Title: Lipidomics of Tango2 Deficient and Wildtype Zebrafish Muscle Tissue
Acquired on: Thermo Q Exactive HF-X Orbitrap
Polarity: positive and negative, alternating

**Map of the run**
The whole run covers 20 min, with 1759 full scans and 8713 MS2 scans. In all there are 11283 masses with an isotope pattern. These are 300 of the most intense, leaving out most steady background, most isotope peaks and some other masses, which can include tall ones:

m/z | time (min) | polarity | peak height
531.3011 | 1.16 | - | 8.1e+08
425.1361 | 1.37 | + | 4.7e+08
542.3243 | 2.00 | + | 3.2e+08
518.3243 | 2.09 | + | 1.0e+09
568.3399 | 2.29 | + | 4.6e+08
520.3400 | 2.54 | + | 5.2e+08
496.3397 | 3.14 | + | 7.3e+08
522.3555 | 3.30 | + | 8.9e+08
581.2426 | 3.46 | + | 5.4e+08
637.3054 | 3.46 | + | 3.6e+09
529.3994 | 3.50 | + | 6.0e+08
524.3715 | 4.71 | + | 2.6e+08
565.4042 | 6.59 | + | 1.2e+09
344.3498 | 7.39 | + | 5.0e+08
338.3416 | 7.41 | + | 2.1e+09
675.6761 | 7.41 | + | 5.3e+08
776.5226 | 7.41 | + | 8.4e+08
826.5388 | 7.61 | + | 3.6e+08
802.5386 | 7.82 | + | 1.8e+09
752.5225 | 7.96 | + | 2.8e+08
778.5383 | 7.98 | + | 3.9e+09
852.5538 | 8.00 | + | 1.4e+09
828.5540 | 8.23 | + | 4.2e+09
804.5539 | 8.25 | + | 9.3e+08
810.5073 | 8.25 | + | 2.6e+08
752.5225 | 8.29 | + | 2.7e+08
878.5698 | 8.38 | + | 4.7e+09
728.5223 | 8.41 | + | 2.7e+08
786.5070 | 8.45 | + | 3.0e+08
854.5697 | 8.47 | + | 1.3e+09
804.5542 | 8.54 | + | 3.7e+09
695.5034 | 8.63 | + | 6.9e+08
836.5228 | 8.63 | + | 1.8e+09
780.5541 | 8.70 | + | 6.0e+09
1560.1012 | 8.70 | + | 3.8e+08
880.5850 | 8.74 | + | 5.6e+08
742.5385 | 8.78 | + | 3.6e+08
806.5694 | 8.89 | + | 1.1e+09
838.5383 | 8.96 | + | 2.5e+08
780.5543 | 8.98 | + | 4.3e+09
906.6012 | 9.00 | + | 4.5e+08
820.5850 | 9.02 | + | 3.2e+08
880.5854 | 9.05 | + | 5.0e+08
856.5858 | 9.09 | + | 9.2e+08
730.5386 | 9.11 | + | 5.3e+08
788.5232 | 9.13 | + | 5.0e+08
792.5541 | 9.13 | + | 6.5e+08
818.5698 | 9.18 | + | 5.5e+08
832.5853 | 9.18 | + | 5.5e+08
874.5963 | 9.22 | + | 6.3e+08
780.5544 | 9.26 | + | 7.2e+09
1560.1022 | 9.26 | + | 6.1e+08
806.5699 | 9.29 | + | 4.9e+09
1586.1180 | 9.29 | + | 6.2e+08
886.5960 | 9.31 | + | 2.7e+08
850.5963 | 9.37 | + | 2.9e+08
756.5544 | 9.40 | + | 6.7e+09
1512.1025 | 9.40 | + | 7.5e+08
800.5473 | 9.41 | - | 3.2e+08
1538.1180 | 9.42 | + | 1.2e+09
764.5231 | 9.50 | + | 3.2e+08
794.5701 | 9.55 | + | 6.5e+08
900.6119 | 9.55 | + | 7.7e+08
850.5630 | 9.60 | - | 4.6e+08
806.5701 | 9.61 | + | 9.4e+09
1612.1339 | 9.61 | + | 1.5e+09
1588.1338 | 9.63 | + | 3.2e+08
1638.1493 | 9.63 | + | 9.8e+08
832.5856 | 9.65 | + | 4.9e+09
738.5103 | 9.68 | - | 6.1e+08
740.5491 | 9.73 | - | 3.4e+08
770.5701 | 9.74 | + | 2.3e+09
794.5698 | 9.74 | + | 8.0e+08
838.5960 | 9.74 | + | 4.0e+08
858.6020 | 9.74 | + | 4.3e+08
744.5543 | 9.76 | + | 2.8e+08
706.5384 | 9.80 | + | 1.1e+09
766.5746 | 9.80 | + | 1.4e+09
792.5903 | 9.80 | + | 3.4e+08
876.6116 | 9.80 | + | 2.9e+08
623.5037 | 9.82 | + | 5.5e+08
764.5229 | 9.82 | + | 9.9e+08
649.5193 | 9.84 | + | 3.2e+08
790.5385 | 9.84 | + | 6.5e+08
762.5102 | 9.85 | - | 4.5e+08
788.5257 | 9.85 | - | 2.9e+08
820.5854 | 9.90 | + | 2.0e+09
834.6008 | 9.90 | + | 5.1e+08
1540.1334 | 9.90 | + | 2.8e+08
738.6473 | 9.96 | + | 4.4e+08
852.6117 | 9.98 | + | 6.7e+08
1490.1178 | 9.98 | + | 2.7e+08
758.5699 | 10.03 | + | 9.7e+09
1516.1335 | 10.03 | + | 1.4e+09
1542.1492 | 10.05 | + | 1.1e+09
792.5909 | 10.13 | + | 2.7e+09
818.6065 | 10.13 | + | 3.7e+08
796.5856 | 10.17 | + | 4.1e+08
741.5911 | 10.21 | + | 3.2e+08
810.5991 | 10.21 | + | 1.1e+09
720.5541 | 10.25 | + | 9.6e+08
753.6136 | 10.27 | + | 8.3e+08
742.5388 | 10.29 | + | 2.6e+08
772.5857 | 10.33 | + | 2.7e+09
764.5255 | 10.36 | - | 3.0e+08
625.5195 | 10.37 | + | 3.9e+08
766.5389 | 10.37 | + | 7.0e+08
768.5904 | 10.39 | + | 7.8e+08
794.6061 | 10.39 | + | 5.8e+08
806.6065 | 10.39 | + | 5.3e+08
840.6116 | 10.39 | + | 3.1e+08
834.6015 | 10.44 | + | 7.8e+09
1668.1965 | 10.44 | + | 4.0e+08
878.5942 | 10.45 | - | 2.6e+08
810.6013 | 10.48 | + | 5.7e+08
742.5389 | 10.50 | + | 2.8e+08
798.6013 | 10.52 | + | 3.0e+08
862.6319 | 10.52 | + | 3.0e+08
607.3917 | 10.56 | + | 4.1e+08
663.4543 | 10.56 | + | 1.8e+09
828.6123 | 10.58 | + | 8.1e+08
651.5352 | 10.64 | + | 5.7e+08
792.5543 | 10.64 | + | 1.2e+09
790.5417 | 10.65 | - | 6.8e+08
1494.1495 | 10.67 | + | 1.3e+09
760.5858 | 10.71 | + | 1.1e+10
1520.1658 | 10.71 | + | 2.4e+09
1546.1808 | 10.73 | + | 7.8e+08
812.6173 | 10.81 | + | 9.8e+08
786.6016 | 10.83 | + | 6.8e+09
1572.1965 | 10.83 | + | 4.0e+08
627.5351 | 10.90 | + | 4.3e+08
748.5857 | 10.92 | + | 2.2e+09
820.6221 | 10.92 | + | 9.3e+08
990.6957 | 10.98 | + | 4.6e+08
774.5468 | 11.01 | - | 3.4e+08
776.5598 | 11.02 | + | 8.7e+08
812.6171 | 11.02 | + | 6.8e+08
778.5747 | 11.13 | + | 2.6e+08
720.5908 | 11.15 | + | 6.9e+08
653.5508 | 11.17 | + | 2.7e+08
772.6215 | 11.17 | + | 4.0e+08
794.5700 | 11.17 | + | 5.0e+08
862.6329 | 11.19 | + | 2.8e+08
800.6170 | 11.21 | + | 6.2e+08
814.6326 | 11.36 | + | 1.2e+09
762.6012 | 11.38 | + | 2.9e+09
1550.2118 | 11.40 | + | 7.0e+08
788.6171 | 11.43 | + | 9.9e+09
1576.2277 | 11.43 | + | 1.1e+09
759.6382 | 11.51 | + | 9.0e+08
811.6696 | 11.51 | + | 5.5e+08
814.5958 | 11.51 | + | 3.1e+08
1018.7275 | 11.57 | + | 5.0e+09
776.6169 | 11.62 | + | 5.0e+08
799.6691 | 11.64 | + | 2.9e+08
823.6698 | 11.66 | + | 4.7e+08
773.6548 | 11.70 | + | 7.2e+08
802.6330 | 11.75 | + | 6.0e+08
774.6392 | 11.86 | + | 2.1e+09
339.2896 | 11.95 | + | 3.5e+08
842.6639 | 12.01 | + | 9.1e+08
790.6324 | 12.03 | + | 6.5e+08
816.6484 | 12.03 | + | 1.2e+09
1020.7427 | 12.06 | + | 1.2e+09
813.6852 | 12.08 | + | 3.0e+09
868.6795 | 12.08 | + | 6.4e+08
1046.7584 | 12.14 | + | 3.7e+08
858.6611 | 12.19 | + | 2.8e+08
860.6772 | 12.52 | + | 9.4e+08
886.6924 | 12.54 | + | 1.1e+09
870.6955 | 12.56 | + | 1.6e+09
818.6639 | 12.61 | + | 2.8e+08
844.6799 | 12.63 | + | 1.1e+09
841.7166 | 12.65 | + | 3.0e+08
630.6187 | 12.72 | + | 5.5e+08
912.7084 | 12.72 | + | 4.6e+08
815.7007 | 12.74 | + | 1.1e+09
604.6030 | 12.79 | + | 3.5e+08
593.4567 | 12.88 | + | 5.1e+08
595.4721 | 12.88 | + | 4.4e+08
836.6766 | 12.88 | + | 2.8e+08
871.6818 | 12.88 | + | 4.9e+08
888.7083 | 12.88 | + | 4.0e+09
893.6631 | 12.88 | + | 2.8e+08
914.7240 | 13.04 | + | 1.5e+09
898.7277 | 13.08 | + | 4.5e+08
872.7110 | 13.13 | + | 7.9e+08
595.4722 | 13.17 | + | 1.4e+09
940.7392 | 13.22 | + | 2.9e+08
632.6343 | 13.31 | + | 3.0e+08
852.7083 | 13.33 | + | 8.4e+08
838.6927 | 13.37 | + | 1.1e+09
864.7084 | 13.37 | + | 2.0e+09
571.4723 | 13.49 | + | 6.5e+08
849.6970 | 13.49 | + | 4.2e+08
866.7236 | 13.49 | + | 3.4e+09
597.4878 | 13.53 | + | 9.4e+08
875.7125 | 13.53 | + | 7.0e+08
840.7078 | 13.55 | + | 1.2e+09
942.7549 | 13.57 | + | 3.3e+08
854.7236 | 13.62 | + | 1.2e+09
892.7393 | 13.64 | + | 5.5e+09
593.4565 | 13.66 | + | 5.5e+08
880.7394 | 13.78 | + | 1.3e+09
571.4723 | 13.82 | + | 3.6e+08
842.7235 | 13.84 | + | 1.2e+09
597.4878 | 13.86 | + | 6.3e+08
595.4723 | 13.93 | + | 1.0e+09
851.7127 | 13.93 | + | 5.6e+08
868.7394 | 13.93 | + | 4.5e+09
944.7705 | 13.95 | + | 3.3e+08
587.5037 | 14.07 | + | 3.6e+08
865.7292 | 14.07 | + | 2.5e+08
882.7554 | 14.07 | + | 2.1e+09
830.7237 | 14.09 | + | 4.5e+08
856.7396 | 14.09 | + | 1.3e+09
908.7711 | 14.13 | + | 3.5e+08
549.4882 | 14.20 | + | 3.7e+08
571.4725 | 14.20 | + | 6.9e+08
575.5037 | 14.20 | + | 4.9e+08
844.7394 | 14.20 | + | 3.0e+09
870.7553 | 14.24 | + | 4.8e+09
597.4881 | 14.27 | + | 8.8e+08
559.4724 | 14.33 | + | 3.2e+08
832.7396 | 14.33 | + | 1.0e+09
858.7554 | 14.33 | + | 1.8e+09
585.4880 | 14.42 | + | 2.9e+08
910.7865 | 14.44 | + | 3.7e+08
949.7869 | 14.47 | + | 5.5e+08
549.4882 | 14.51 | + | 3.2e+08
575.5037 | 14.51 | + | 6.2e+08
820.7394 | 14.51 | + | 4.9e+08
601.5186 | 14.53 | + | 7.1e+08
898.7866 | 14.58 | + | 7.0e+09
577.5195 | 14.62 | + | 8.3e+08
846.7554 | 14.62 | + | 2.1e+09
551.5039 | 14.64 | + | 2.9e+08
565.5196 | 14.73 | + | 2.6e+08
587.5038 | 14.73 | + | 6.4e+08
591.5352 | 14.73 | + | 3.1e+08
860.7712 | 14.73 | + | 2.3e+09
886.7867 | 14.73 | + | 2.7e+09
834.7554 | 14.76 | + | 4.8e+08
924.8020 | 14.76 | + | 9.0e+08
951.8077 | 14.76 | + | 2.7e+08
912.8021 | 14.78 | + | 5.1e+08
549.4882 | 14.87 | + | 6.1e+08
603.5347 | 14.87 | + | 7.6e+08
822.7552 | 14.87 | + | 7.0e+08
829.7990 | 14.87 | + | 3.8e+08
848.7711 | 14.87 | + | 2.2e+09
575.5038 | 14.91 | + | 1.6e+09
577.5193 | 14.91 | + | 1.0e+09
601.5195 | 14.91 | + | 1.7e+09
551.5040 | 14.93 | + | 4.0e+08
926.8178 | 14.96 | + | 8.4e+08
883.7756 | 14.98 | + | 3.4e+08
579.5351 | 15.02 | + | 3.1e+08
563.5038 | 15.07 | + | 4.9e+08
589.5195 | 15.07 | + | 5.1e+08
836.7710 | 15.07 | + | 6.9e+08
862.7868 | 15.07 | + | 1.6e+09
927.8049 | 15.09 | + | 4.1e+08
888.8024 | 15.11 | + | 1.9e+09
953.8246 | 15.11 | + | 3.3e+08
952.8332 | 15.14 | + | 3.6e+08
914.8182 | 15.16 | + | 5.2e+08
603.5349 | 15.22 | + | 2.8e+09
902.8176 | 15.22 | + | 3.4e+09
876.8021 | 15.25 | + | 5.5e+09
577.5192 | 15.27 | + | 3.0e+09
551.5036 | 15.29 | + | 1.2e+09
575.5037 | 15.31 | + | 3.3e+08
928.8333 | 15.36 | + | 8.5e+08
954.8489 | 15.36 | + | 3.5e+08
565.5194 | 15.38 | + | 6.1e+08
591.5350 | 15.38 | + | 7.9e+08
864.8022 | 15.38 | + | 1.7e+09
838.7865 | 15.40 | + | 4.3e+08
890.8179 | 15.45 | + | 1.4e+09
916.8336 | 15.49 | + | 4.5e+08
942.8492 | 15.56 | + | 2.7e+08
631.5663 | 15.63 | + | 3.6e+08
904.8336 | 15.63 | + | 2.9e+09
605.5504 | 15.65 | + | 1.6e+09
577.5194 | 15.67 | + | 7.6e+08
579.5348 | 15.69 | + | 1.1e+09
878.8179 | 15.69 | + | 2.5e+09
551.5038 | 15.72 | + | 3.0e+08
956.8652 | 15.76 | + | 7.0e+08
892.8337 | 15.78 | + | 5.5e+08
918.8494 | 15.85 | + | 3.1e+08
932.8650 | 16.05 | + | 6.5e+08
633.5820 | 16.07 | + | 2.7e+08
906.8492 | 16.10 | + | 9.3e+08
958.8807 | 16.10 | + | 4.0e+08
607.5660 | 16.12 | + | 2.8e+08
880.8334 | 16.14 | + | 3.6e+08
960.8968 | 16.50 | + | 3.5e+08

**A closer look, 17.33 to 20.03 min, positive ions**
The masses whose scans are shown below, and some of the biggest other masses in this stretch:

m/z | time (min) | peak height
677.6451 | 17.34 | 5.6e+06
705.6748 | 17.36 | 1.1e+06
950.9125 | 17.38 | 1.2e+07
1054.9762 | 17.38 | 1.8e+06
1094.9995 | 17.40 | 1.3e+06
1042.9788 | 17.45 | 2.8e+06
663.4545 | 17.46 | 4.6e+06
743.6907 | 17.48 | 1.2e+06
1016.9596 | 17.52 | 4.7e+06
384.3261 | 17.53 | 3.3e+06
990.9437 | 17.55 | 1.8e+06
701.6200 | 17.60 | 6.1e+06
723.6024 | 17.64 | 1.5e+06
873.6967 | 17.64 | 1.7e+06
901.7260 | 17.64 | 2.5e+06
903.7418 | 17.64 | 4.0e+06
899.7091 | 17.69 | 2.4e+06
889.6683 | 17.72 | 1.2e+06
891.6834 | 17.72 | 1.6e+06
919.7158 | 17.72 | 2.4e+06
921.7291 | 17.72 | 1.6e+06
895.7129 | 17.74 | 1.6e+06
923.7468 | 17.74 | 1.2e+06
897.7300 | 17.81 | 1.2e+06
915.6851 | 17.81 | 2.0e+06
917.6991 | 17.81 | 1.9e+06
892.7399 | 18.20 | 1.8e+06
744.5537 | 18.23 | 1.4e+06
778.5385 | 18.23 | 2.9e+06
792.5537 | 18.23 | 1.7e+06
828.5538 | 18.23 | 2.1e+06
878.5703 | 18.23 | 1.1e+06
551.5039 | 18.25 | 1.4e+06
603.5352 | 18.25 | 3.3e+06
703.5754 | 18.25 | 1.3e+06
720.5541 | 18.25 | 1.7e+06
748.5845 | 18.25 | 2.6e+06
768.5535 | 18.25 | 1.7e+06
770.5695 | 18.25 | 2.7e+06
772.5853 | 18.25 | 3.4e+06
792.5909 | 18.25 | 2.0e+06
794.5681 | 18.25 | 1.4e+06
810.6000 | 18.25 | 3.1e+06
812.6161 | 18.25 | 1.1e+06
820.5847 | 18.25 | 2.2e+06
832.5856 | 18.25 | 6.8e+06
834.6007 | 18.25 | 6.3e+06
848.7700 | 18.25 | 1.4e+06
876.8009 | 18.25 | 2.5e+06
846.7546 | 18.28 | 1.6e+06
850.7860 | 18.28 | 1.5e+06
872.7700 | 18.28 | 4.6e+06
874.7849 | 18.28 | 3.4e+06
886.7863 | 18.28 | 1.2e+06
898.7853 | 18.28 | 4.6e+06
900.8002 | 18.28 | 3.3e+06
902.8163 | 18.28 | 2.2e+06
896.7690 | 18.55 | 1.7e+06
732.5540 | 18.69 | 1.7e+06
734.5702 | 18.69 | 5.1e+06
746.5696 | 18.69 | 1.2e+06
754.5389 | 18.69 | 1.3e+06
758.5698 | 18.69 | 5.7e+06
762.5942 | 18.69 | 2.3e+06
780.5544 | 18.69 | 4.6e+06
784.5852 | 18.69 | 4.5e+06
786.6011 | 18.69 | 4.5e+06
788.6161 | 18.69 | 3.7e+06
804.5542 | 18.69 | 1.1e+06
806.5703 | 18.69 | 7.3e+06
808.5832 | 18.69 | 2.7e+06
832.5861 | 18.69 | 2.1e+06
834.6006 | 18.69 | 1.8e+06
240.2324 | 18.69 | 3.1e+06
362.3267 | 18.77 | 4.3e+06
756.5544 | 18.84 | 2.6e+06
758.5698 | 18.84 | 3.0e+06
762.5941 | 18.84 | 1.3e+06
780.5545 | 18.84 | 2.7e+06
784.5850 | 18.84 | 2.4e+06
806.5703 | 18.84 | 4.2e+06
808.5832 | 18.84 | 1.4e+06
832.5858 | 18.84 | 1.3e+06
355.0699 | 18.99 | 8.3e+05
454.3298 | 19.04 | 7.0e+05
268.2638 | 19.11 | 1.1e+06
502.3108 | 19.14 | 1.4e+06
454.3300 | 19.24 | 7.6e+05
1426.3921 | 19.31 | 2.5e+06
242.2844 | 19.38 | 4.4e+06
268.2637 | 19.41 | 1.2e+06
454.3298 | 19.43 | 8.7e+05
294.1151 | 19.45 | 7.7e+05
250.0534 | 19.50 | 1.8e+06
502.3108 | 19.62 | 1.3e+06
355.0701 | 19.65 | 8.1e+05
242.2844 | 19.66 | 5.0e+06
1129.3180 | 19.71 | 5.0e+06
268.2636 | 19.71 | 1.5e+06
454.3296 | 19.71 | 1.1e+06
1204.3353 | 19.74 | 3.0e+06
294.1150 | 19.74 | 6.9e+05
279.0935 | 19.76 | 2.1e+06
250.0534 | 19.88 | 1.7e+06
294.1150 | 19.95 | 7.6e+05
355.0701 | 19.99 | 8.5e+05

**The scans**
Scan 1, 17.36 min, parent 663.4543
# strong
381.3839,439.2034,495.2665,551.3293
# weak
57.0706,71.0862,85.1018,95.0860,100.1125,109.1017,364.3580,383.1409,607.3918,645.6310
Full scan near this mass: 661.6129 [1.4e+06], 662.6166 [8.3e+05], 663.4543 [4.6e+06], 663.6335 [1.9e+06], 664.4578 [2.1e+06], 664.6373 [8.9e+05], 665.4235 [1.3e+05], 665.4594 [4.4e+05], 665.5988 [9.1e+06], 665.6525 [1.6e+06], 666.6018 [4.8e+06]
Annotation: Mass differences fit C4H8 to 607.3918. Tentative composition C42H64O4P+. This scan alone may not settle the call. (p = 0.73).
Possible structures for C42H63O4P [M+H]+ (probability): 0.25 Tris(2,4-di-tert-butylphenyl)phosphate, CC(C)(C)c1ccc(OP(=O)(Oc2ccc(C(C)(C)C)cc2C(C)(C)C)Oc2ccc(C(C)(C)C)cc2C(C)(C)C)c(C(C)(C)C)c1; 0.05 tris(3,5-ditert-butylphenyl) phosphate, CC(C)(C)c1cc(OP(=O)(Oc2cc(C(C)(C)C)cc(C(C)(C)C)c2)Oc2cc(C(C)(C)C)cc(C(C)(C)C)c2)cc(C(C)(C)C)c1; 0.03 tris(3,4-ditert-butylphenyl) phosphate, CC(C)(C)c1ccc(OP(=O)(Oc2ccc(C(C)(C)C)c(C(C)(C)C)c2)Oc2ccc(C(C)(C)C)c(C(C)(C)C)c2)cc1C(C)(C)C; 0.67 none of these

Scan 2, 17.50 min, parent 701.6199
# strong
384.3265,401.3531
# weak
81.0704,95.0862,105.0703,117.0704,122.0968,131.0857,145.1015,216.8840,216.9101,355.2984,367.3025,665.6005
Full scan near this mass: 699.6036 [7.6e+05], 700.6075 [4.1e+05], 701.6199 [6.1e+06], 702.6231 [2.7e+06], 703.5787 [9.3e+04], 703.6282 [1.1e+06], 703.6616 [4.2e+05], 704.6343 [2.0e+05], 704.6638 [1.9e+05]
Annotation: Mass differences fit 2 H2O to 665.6005. Assigned ions: 401.3531 C26H45N2O+, 384.3265 C26H42NO+, 105.0703 C8H9+. Tentative composition C44H81N2O4+. (p = 0.67). Likely class: Fatty Acyls.
Possible structures for C44H80N2O4 [M+H]+ (probability): 0.33 CCCCCCC(O)CCCCCCCCCCC(=O)NCc1cccc(CNC(=O)CCCCCCCCCCC(O)CCCCCC)c1; 0.67 none of these

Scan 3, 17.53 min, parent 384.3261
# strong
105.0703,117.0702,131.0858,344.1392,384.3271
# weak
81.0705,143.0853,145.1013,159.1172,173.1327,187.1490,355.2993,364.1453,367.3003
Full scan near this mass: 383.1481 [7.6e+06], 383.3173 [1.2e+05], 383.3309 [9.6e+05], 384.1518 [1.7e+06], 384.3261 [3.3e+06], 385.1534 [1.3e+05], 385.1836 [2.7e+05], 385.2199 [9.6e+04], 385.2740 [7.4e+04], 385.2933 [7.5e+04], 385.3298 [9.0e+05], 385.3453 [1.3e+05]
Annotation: Tentative composition C26H42NO+. (p = 0.76)

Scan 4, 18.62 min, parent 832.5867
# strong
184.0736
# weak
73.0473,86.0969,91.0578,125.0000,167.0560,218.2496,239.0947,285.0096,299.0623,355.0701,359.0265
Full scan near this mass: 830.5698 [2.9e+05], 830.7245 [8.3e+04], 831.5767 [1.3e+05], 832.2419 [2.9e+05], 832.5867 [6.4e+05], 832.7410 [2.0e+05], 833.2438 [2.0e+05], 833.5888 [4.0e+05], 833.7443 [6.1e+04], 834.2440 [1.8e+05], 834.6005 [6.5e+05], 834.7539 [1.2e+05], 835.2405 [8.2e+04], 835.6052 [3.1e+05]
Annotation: Assigned product ions: 184.0736 C5H15NO4P+, 86.0969 C5H12N+. C48H83NO8P+; most likely C48H82NO8P as [M+H]+. No structure assigned. (p = 0.98) Likely class: Glycerophospholipids.

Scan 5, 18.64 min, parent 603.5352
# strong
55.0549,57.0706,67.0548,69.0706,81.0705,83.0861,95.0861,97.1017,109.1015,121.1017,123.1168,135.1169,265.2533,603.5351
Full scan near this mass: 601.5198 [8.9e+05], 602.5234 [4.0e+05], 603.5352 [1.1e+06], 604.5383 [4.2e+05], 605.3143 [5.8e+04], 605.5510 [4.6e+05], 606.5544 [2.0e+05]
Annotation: Assigned ions: 95.0861 C7H11+, 83.0861 C6H11+, 81.0705 C6H9+. C39H71O4+; most likely C39H72O5 as [M+H-H2O]+. No structure assigned. (p = 0.94) Likely class: Glycerolipids.

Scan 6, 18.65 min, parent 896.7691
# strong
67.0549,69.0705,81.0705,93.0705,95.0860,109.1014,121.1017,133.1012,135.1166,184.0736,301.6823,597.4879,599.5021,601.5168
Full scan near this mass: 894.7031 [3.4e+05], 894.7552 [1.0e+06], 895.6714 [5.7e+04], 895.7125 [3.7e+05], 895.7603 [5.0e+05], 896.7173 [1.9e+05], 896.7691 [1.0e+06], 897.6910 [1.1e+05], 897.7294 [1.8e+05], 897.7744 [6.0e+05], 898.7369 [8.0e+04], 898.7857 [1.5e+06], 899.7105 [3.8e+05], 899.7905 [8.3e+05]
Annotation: Level 3: TG 54:6 | C57H98O6 | [M+NH4]+.

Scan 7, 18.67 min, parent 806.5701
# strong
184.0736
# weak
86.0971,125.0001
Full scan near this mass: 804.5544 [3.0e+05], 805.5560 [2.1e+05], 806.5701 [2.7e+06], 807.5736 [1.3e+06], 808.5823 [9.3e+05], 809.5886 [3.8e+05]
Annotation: Assigned product ions: 184.0736 C5H15NO4P+, 86.0971 C5H12N+. PC 38:6, C46H80NO8P, [M+H]+; phosphatidylcholine by its class-specific fragments.

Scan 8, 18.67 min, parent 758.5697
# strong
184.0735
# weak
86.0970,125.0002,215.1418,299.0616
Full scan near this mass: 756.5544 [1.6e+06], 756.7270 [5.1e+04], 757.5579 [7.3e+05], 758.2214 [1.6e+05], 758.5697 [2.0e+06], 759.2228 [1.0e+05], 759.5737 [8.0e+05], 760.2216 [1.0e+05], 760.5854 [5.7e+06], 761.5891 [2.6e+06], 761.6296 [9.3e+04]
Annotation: Peaks explained: 184.0735 C5H15NO4P+, 86.0970 C5H12N+. Level 3: PC 34:2 | C42H80NO8P | [M+H]+.

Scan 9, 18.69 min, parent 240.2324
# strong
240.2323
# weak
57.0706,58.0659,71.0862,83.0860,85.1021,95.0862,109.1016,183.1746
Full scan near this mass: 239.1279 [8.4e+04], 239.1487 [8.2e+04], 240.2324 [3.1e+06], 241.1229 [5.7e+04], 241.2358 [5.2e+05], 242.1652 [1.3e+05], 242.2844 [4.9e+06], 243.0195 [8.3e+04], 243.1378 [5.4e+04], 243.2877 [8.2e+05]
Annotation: Fragments: 183.1746 C12H23O+, 109.1016 C8H13+, 95.0862 C7H11+, 71.0862 C5H11+, 58.0659 C3H8N+, 57.0706 C4H9+. Composition C15H30NO+; not identified further. (p = 1.00)

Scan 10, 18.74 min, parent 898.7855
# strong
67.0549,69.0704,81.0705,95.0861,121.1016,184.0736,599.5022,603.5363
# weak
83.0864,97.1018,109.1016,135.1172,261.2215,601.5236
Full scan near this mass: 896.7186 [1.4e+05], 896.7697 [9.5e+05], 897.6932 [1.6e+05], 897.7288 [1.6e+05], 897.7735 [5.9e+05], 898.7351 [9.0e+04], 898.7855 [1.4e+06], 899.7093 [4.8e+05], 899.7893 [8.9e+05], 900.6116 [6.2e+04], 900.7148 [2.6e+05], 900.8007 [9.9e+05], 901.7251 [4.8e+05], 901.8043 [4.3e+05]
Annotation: Fragment formulas: 603.5363 C39H71O4+, 95.0861 C7H11+. triacylglycerol; TG 54:5; C57H100O6; [M+NH4]+.

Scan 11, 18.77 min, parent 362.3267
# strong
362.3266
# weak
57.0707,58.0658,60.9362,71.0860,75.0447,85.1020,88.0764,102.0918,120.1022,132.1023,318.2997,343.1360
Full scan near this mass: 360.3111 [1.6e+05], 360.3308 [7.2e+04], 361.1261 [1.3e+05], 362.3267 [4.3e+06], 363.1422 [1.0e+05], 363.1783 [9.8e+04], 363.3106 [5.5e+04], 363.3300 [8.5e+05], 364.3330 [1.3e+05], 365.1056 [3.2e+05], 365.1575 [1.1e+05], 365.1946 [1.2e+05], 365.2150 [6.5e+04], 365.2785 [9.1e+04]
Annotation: Assigned product ions: 132.1023 C6H14NO2+, 120.1022 C5H14NO2+, 102.0918 C5H12NO+, 88.0764 C4H10NO+, 75.0447 C3H7O2+, 57.0707 C4H9+. Composition C20H44NO4+; not identified further. (p = 1.00) Likely class: Organonitrogen compounds.

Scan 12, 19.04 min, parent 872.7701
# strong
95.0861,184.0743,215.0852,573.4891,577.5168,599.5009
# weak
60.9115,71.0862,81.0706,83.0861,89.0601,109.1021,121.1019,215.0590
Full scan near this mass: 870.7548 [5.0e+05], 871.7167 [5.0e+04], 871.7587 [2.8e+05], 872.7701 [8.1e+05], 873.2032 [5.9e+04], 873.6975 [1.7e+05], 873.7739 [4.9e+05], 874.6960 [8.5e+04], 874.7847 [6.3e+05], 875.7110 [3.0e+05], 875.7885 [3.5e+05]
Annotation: Tentative composition C55H102NO6+. (p = 0.74) Likely class: Glycerolipids.

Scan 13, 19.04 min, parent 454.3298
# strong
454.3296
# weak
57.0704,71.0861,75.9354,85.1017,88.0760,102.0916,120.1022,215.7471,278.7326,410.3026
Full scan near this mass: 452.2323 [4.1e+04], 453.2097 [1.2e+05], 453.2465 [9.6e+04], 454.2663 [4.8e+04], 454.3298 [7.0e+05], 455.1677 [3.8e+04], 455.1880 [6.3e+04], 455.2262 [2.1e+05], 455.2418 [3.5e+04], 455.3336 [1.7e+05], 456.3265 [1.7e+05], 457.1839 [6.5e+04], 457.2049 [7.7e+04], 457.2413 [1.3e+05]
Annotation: Low-mass fragments fit 120.1022 C5H14NO2+, 102.0916 C5H12NO+, 88.0760 C4H10NO+, 71.0861 C5H11+, 57.0704 C4H9+. No confident formula. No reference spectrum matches.

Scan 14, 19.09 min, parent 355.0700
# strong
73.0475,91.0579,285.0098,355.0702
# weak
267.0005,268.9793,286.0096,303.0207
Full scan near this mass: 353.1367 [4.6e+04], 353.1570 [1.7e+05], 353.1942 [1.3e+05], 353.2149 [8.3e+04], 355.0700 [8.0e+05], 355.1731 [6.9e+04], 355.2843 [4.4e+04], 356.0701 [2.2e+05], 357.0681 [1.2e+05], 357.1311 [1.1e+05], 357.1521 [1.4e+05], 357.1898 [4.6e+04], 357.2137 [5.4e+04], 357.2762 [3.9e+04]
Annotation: Reads as siloxane background ion. (p = 0.95)

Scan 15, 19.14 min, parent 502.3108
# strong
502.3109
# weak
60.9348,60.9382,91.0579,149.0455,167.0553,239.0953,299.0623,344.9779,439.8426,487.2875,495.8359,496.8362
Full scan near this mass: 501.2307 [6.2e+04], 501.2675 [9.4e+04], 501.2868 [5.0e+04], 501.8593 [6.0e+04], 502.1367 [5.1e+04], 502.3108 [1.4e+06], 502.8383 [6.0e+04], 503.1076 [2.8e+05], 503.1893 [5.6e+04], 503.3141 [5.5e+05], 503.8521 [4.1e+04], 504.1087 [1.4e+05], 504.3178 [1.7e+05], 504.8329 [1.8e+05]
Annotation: Reads as siloxane background ion. (p = 0.95)

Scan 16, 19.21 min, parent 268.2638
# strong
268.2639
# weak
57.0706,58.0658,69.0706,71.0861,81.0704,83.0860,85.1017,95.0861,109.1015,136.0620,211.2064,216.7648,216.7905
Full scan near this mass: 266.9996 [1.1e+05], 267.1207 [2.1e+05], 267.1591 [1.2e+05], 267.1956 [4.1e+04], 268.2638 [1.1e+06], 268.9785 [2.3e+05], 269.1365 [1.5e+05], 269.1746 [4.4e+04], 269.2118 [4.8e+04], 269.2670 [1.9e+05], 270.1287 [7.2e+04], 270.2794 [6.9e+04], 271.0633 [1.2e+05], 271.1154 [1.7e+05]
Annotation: Fragments: 211.2064 C14H27O+, 71.0861 C5H11+, 57.0706 C4H9+. Composition C17H34NO+; not identified further. (p = 1.00)

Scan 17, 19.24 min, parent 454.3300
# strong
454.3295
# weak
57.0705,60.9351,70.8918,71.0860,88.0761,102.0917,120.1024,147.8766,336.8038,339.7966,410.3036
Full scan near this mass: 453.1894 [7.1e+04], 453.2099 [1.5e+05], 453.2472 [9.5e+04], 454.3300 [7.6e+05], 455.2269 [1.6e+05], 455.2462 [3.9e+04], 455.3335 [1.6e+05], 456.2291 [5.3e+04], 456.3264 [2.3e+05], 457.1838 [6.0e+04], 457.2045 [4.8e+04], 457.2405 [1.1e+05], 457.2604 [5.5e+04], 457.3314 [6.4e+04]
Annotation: Formula candidates: C22H49NO6P+ 0.52. If C22H49NO6P+: fragment formulas: 120.1024 C5H14NO2+, 88.0761 C4H10NO+. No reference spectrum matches.

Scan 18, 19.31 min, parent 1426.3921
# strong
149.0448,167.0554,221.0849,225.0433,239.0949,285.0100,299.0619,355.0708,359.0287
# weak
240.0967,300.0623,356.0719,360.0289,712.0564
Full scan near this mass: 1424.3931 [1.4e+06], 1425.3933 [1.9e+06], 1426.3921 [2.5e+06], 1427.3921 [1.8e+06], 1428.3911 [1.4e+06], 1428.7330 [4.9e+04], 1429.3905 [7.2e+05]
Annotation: Reads as siloxane background ion. (p = 0.95)

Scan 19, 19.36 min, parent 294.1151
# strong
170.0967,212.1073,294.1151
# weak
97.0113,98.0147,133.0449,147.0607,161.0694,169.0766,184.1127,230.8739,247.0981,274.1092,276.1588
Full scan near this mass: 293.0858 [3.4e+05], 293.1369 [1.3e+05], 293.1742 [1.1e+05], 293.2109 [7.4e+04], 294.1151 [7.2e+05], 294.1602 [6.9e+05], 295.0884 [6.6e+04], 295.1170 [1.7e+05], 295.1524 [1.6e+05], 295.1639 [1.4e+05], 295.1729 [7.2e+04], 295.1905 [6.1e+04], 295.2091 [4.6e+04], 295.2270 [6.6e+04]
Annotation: Mass differences fit HF to 274.1092. Low-mass fragments fit 170.0967 C12H12N+. No confident formula. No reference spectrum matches. The spectrum may be mixed.

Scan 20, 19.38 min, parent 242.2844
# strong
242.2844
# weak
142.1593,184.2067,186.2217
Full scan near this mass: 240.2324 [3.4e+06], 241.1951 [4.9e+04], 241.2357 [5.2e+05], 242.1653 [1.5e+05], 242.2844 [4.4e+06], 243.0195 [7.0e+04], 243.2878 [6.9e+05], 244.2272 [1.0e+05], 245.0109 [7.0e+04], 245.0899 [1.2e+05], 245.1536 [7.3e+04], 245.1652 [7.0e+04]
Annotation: Mass differences fit C4H8 to 186.2217. Fragment formulas: 186.2217 C12H28N+, 184.2067 C12H26N+, 142.1593 C9H20N+. [M]+ of C16H36N; probably Tetrabutylammonium, CCCC[N+](CCCC)(CCCC)CCCC or a near isomer. (p = 0.88). Likely class: Organonitrogen compounds.
Possible structures for C16H36N [M]+ (probability): 0.48 Tetrabutylammonium, CCCC[N+](CCCC)(CCCC)CCCC; 0.52 none of these

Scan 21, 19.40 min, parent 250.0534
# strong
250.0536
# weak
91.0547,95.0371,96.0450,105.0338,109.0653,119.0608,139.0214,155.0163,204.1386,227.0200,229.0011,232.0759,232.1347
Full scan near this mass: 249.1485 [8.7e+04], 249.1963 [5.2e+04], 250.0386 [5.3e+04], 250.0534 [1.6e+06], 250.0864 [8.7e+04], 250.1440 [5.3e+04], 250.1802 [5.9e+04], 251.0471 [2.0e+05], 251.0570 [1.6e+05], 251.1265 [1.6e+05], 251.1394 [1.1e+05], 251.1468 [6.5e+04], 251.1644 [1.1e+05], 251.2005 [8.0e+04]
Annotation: Low-mass fragments fit 109.0653 C7H9O+, 96.0450 C5H6NO+, 91.0547 C7H7+. No confident formula. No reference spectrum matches.

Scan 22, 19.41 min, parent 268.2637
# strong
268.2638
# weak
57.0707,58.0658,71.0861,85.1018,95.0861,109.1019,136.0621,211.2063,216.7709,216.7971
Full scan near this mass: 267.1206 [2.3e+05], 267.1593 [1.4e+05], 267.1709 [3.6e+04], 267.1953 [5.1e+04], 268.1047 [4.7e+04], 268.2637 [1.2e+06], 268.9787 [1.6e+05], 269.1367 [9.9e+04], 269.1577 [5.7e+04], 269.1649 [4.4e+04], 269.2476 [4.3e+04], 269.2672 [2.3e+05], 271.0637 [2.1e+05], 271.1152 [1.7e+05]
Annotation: Peaks explained: 211.2063 C14H27O+, 95.0861 C7H11+, 85.1018 C6H13+, 71.0861 C5H11+, 58.0658 C3H8N+, 57.0707 C4H9+. Composition C17H34NO+; not identified further. (p = 1.00)

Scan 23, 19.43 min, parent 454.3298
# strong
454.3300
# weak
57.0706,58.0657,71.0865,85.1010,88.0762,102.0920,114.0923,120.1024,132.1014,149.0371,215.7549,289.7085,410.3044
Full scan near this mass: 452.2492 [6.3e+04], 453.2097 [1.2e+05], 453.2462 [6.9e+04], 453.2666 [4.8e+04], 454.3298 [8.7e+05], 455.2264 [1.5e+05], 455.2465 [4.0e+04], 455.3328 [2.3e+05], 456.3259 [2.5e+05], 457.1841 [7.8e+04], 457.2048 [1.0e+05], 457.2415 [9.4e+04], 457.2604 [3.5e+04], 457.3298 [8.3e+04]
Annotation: Low-mass fragments fit 120.1024 C5H14NO2+, 102.0920 C5H12NO+, 88.0762 C4H10NO+, 71.0865 C5H11+, 57.0706 C4H9+. No confident formula. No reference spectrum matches.

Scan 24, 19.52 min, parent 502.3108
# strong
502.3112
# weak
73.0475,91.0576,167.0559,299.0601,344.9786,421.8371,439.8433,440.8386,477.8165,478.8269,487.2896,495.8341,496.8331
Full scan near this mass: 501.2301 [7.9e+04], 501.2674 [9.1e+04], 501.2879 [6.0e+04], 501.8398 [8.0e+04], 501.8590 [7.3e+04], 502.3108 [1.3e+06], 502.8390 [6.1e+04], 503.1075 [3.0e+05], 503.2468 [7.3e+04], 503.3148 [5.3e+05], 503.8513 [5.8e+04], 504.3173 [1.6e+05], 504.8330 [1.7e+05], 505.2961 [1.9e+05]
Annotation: Reads as siloxane background ion. (p = 0.95)

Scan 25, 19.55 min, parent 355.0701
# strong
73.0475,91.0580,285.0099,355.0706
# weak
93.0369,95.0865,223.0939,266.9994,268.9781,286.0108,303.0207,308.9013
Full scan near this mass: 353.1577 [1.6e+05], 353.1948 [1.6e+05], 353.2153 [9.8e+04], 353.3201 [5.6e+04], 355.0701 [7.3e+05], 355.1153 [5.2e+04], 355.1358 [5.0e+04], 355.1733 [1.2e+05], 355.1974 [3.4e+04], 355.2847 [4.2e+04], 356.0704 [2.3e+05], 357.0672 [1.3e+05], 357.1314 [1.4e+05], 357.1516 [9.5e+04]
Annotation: Reads as siloxane background ion. (p = 0.95)

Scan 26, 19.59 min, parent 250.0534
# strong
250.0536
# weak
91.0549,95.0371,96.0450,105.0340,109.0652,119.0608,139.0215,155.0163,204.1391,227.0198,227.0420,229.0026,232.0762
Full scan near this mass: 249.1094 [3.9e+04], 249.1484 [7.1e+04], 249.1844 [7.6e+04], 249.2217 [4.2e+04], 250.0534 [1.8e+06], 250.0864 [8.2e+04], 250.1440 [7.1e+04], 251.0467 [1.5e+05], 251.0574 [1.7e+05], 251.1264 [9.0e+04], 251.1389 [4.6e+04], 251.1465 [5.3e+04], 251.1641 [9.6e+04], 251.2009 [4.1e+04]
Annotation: Low-mass fragments fit 109.0652 C7H9O+, 96.0450 C5H6NO+, 91.0549 C7H7+. Possible markers: 91.0549 (benzyl or tropylium). No confident formula. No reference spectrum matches.

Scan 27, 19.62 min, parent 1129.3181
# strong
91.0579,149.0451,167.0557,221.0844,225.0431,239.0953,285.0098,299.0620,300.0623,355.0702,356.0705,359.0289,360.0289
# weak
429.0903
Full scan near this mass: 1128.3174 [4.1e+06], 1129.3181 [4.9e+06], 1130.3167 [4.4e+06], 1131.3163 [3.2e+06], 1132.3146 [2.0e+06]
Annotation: Low-mass fragments fit 149.0451 C5H9O5+. No confident formula. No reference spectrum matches.

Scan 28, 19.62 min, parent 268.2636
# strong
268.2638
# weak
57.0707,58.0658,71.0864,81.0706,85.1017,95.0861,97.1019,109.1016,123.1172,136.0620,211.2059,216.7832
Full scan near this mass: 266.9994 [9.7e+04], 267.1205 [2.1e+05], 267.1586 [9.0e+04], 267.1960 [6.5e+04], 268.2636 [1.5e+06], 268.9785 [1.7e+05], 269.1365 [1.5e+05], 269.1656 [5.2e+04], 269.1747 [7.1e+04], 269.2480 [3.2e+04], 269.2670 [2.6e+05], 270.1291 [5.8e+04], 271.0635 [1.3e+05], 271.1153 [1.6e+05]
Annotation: Fragments: 211.2059 C14H27O+, 109.1016 C8H13+, 95.0861 C7H11+, 71.0864 C5H11+, 58.0658 C3H8N+, 57.0707 C4H9+. Composition C17H34NO+; not identified further. (p = 1.00)

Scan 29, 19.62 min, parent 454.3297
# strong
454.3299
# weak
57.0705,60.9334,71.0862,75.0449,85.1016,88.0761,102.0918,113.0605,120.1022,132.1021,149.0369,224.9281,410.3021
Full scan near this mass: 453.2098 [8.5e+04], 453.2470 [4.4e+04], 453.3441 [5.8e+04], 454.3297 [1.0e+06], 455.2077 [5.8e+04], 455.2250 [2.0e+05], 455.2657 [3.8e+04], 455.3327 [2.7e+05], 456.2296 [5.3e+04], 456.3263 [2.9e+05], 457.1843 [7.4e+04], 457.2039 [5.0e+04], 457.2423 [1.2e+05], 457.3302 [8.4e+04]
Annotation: Low-mass fragments fit 120.1022 C5H14NO2+, 102.0918 C5H12NO+, 88.0761 C4H10NO+, 71.0862 C5H11+, 57.0705 C4H9+. Formula candidates: C22H49NO6P+ 0.64. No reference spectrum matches.

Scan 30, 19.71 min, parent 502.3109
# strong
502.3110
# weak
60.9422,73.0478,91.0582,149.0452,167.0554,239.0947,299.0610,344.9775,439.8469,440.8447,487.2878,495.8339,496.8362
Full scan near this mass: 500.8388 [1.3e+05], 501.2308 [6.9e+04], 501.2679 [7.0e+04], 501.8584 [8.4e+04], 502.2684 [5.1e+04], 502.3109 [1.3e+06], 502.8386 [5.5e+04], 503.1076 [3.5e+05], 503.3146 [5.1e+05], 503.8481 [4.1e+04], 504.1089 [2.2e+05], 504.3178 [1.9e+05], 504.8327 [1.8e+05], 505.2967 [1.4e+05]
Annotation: Reads as siloxane background ion. (p = 0.95)

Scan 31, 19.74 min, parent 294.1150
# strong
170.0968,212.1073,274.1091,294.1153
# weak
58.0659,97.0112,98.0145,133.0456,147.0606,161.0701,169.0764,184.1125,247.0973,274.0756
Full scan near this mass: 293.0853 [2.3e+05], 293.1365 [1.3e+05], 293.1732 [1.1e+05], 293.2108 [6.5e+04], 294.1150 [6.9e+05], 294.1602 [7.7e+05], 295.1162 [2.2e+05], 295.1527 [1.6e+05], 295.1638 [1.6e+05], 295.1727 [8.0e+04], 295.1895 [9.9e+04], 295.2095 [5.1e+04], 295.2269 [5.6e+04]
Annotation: Mass differences fit HF to 274.1091. Low-mass fragments fit 170.0968 C12H12N+, 58.0659 C3H8N+. No confident formula. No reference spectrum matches. The spectrum may be mixed.

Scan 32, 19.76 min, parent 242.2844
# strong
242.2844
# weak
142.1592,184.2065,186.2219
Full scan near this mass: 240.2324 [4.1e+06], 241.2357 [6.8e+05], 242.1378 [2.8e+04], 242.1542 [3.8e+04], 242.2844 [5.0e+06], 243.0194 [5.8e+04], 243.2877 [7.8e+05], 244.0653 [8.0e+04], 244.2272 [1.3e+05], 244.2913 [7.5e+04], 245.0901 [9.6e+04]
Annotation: Mass differences fit C4H8 to 186.2219. Peaks explained: 186.2219 C12H28N+, 142.1592 C9H20N+. [M]+ of C16H36N; probably Tetrabutylammonium, CCCC[N+](CCCC)(CCCC)CCCC or a near isomer. (p = 0.88). Likely class: Organonitrogen compounds.
Possible structures for C16H36N [M]+ (probability): 0.48 Tetrabutylammonium, CCCC[N+](CCCC)(CCCC)CCCC; 0.52 none of these

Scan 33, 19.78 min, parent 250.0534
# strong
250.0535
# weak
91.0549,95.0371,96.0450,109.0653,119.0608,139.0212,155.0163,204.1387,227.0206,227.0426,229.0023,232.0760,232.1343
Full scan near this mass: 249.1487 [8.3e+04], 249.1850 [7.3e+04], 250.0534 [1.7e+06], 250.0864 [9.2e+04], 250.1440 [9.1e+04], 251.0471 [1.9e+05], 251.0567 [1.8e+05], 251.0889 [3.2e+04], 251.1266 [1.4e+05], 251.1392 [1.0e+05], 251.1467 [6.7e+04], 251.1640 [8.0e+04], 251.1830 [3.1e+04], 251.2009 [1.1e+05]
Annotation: Low-mass fragments fit 109.0653 C7H9O+, 96.0450 C5H6NO+, 91.0549 C7H7+. Possible markers: 91.0549 (benzyl or tropylium). No confident formula. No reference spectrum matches.

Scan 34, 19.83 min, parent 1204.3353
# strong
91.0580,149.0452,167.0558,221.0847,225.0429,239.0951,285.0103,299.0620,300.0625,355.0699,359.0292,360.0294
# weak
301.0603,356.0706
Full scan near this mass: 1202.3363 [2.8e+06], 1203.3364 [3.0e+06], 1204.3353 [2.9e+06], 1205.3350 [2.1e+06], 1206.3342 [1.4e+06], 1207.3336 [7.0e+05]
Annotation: Low-mass fragments fit 149.0452 C5H9O5+. No confident formula. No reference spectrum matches.

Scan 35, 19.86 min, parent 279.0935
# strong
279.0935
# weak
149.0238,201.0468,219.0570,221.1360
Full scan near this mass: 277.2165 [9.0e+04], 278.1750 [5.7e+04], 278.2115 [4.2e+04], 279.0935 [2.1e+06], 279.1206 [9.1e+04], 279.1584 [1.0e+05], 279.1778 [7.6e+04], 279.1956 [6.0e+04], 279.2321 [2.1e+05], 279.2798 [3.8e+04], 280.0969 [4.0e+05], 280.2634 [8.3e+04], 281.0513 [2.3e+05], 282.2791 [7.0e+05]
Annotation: Mass differences fit C6H6 to 201.0468. Best structure, with high confidence: Triphenylphosphine oxide, O=P(c1ccccc1)(c1ccccc1)c1ccccc1 (C18H15OP, [M+H]+).

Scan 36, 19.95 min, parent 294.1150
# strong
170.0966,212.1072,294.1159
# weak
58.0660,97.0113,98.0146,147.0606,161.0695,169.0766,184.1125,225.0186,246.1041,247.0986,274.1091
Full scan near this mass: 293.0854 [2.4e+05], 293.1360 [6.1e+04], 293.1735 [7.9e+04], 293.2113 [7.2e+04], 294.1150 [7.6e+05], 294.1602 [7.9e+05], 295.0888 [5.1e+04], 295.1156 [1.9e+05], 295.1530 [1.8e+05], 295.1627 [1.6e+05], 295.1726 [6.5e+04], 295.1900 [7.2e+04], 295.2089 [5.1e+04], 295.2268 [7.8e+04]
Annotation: Mass differences fit HF to 274.1091. Low-mass fragments fit 170.0966 C12H12N+, 58.0660 C3H8N+. No confident formula. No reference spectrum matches. The spectrum may be mixed.

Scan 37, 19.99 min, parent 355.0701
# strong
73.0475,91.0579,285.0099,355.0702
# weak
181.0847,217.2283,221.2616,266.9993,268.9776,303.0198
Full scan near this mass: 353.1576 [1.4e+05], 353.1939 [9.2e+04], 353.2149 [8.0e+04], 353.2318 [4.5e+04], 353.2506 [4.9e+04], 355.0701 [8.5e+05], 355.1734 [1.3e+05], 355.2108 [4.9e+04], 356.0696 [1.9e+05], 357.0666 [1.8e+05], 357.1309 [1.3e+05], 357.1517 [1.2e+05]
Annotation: Reads as siloxane background ion. (p = 0.95)

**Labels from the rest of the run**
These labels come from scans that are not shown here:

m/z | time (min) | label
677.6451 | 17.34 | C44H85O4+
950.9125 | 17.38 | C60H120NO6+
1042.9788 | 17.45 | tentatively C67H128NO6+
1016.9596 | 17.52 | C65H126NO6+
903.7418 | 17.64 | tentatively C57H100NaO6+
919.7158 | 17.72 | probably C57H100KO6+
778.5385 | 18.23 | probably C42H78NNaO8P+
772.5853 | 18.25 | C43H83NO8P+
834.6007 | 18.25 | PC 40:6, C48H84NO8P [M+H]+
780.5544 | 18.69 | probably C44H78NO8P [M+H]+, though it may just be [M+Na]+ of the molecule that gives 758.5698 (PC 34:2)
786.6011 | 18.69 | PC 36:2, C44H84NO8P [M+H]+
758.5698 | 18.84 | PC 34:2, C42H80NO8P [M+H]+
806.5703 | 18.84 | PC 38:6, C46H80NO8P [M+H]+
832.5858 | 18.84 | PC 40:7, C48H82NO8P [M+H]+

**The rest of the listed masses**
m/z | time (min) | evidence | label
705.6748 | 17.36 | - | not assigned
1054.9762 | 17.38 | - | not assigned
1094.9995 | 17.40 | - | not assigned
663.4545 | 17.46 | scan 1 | tentatively C42H64O4P+
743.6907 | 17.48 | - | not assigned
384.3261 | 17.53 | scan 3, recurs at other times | tentatively C26H42NO+ (perhaps background, or a peak's tail)
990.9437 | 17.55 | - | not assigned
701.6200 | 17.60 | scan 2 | tentatively C44H81N2O4+
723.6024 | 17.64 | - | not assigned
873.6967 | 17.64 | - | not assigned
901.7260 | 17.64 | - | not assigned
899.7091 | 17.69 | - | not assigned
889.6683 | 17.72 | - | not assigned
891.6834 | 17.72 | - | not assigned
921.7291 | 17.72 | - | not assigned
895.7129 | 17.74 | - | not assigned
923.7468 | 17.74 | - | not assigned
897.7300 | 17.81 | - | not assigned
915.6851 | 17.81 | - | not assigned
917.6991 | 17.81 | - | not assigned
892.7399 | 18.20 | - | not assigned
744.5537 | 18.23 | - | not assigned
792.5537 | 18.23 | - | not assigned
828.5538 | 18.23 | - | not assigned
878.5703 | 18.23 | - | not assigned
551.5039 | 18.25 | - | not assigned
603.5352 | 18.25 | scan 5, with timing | C39H71O4+, probably an in-source fragment of the molecule that gives 898.7853 (TG 54:5)
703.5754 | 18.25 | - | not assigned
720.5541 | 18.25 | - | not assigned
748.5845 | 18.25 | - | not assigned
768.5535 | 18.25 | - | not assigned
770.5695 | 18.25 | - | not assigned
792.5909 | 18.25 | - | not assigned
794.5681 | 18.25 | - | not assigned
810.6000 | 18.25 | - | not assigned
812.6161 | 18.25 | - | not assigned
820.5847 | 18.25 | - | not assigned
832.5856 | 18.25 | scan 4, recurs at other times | probably C48H82NO8P [M+H]+ (perhaps background, or a peak's tail)
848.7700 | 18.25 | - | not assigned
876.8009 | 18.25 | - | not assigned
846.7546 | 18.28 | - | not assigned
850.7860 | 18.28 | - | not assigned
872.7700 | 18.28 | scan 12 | tentatively C55H102NO6+
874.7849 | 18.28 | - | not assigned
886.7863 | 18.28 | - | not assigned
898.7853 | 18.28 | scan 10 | TG 54:5, C57H100O6 [M+NH4]+
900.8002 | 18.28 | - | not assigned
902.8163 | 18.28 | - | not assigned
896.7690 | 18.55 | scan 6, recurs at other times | TG 54:6, C57H98O6 [M+NH4]+ (perhaps background, or a peak's tail)
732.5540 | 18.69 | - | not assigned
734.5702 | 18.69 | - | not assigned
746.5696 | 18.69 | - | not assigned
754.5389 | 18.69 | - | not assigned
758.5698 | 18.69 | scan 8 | PC 34:2, C42H80NO8P [M+H]+
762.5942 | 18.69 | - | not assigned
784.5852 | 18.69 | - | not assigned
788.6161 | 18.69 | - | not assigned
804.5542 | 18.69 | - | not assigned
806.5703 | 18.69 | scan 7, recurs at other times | PC 38:6, C46H80NO8P [M+H]+ (perhaps background, or a peak's tail)
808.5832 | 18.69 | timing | probably [M+Na]+ of the molecule that gives 786.6011 (PC 36:2)
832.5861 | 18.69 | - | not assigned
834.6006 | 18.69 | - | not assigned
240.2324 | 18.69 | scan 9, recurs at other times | C15H30NO+ (perhaps background, or a peak's tail)
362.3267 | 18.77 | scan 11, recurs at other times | C20H44NO4+ (perhaps background, or a peak's tail)
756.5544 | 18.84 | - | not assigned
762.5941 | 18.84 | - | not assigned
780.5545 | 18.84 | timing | probably [M+Na]+ of the molecule that gives 758.5698 (PC 34:2)
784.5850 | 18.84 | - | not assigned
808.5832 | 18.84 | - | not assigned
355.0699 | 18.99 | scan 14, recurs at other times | probably a siloxane background ion (perhaps background, or a peak's tail)
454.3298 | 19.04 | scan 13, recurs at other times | not assigned (perhaps background, or a peak's tail)
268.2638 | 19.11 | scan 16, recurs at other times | C17H34NO+ (perhaps background, or a peak's tail)
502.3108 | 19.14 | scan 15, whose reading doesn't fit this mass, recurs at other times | not assigned (perhaps background, or a peak's tail)
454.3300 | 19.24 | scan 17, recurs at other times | not assigned (perhaps background, or a peak's tail)
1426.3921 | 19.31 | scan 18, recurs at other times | probably a siloxane background ion (perhaps background, or a peak's tail)
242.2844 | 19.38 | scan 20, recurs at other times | likely Tetrabutylammonium or an isomer, C16H36N [M]+, usually a lab contaminant (perhaps background, or a peak's tail)
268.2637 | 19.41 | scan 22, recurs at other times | C17H34NO+ (perhaps background, or a peak's tail)
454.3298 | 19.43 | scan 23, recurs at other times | not assigned (perhaps background, or a peak's tail)
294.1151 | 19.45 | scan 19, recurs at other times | not assigned (perhaps background, or a peak's tail)
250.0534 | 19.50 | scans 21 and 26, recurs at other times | not assigned (perhaps background, or a peak's tail)
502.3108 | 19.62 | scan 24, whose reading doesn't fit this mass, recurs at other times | not assigned (perhaps background, or a peak's tail)
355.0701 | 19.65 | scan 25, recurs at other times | probably a siloxane background ion (perhaps background, or a peak's tail)
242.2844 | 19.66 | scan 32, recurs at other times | likely Tetrabutylammonium or an isomer, C16H36N [M]+, usually a lab contaminant (perhaps background, or a peak's tail)
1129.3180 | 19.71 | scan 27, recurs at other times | not assigned (perhaps background, or a peak's tail)
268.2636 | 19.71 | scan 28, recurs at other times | C17H34NO+ (perhaps background, or a peak's tail)
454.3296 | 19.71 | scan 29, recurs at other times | not assigned (perhaps background, or a peak's tail)
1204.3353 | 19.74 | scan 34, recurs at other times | not assigned (perhaps background, or a peak's tail)
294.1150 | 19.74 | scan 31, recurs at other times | not assigned (perhaps background, or a peak's tail)
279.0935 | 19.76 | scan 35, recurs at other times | likely Triphenylphosphine oxide, C18H15OP [M+H]+, usually a lab contaminant (perhaps background, or a peak's tail)
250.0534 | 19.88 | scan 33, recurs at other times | not assigned (perhaps background, or a peak's tail)
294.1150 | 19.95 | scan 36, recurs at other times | not assigned (perhaps background, or a peak's tail)
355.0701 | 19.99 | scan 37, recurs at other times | probably a siloxane background ion (perhaps background, or a peak's tail)

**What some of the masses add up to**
- At 18.28 min, 2 masses probably come from one molecule, TG 54:5 (C57H100O6): 898.7853 [M+NH4]+ and 603.5352 fragment.
- At 18.69 min, 2 masses probably come from one molecule, PC 36:2 (C44H84NO8P): 786.6011 [M+H]+ and 808.5832 [M+Na]+.
- At 18.84 min, 2 masses probably come from one molecule, PC 34:2 (C42H80NO8P): 758.5698 [M+H]+ and 780.5545 [M+Na]+.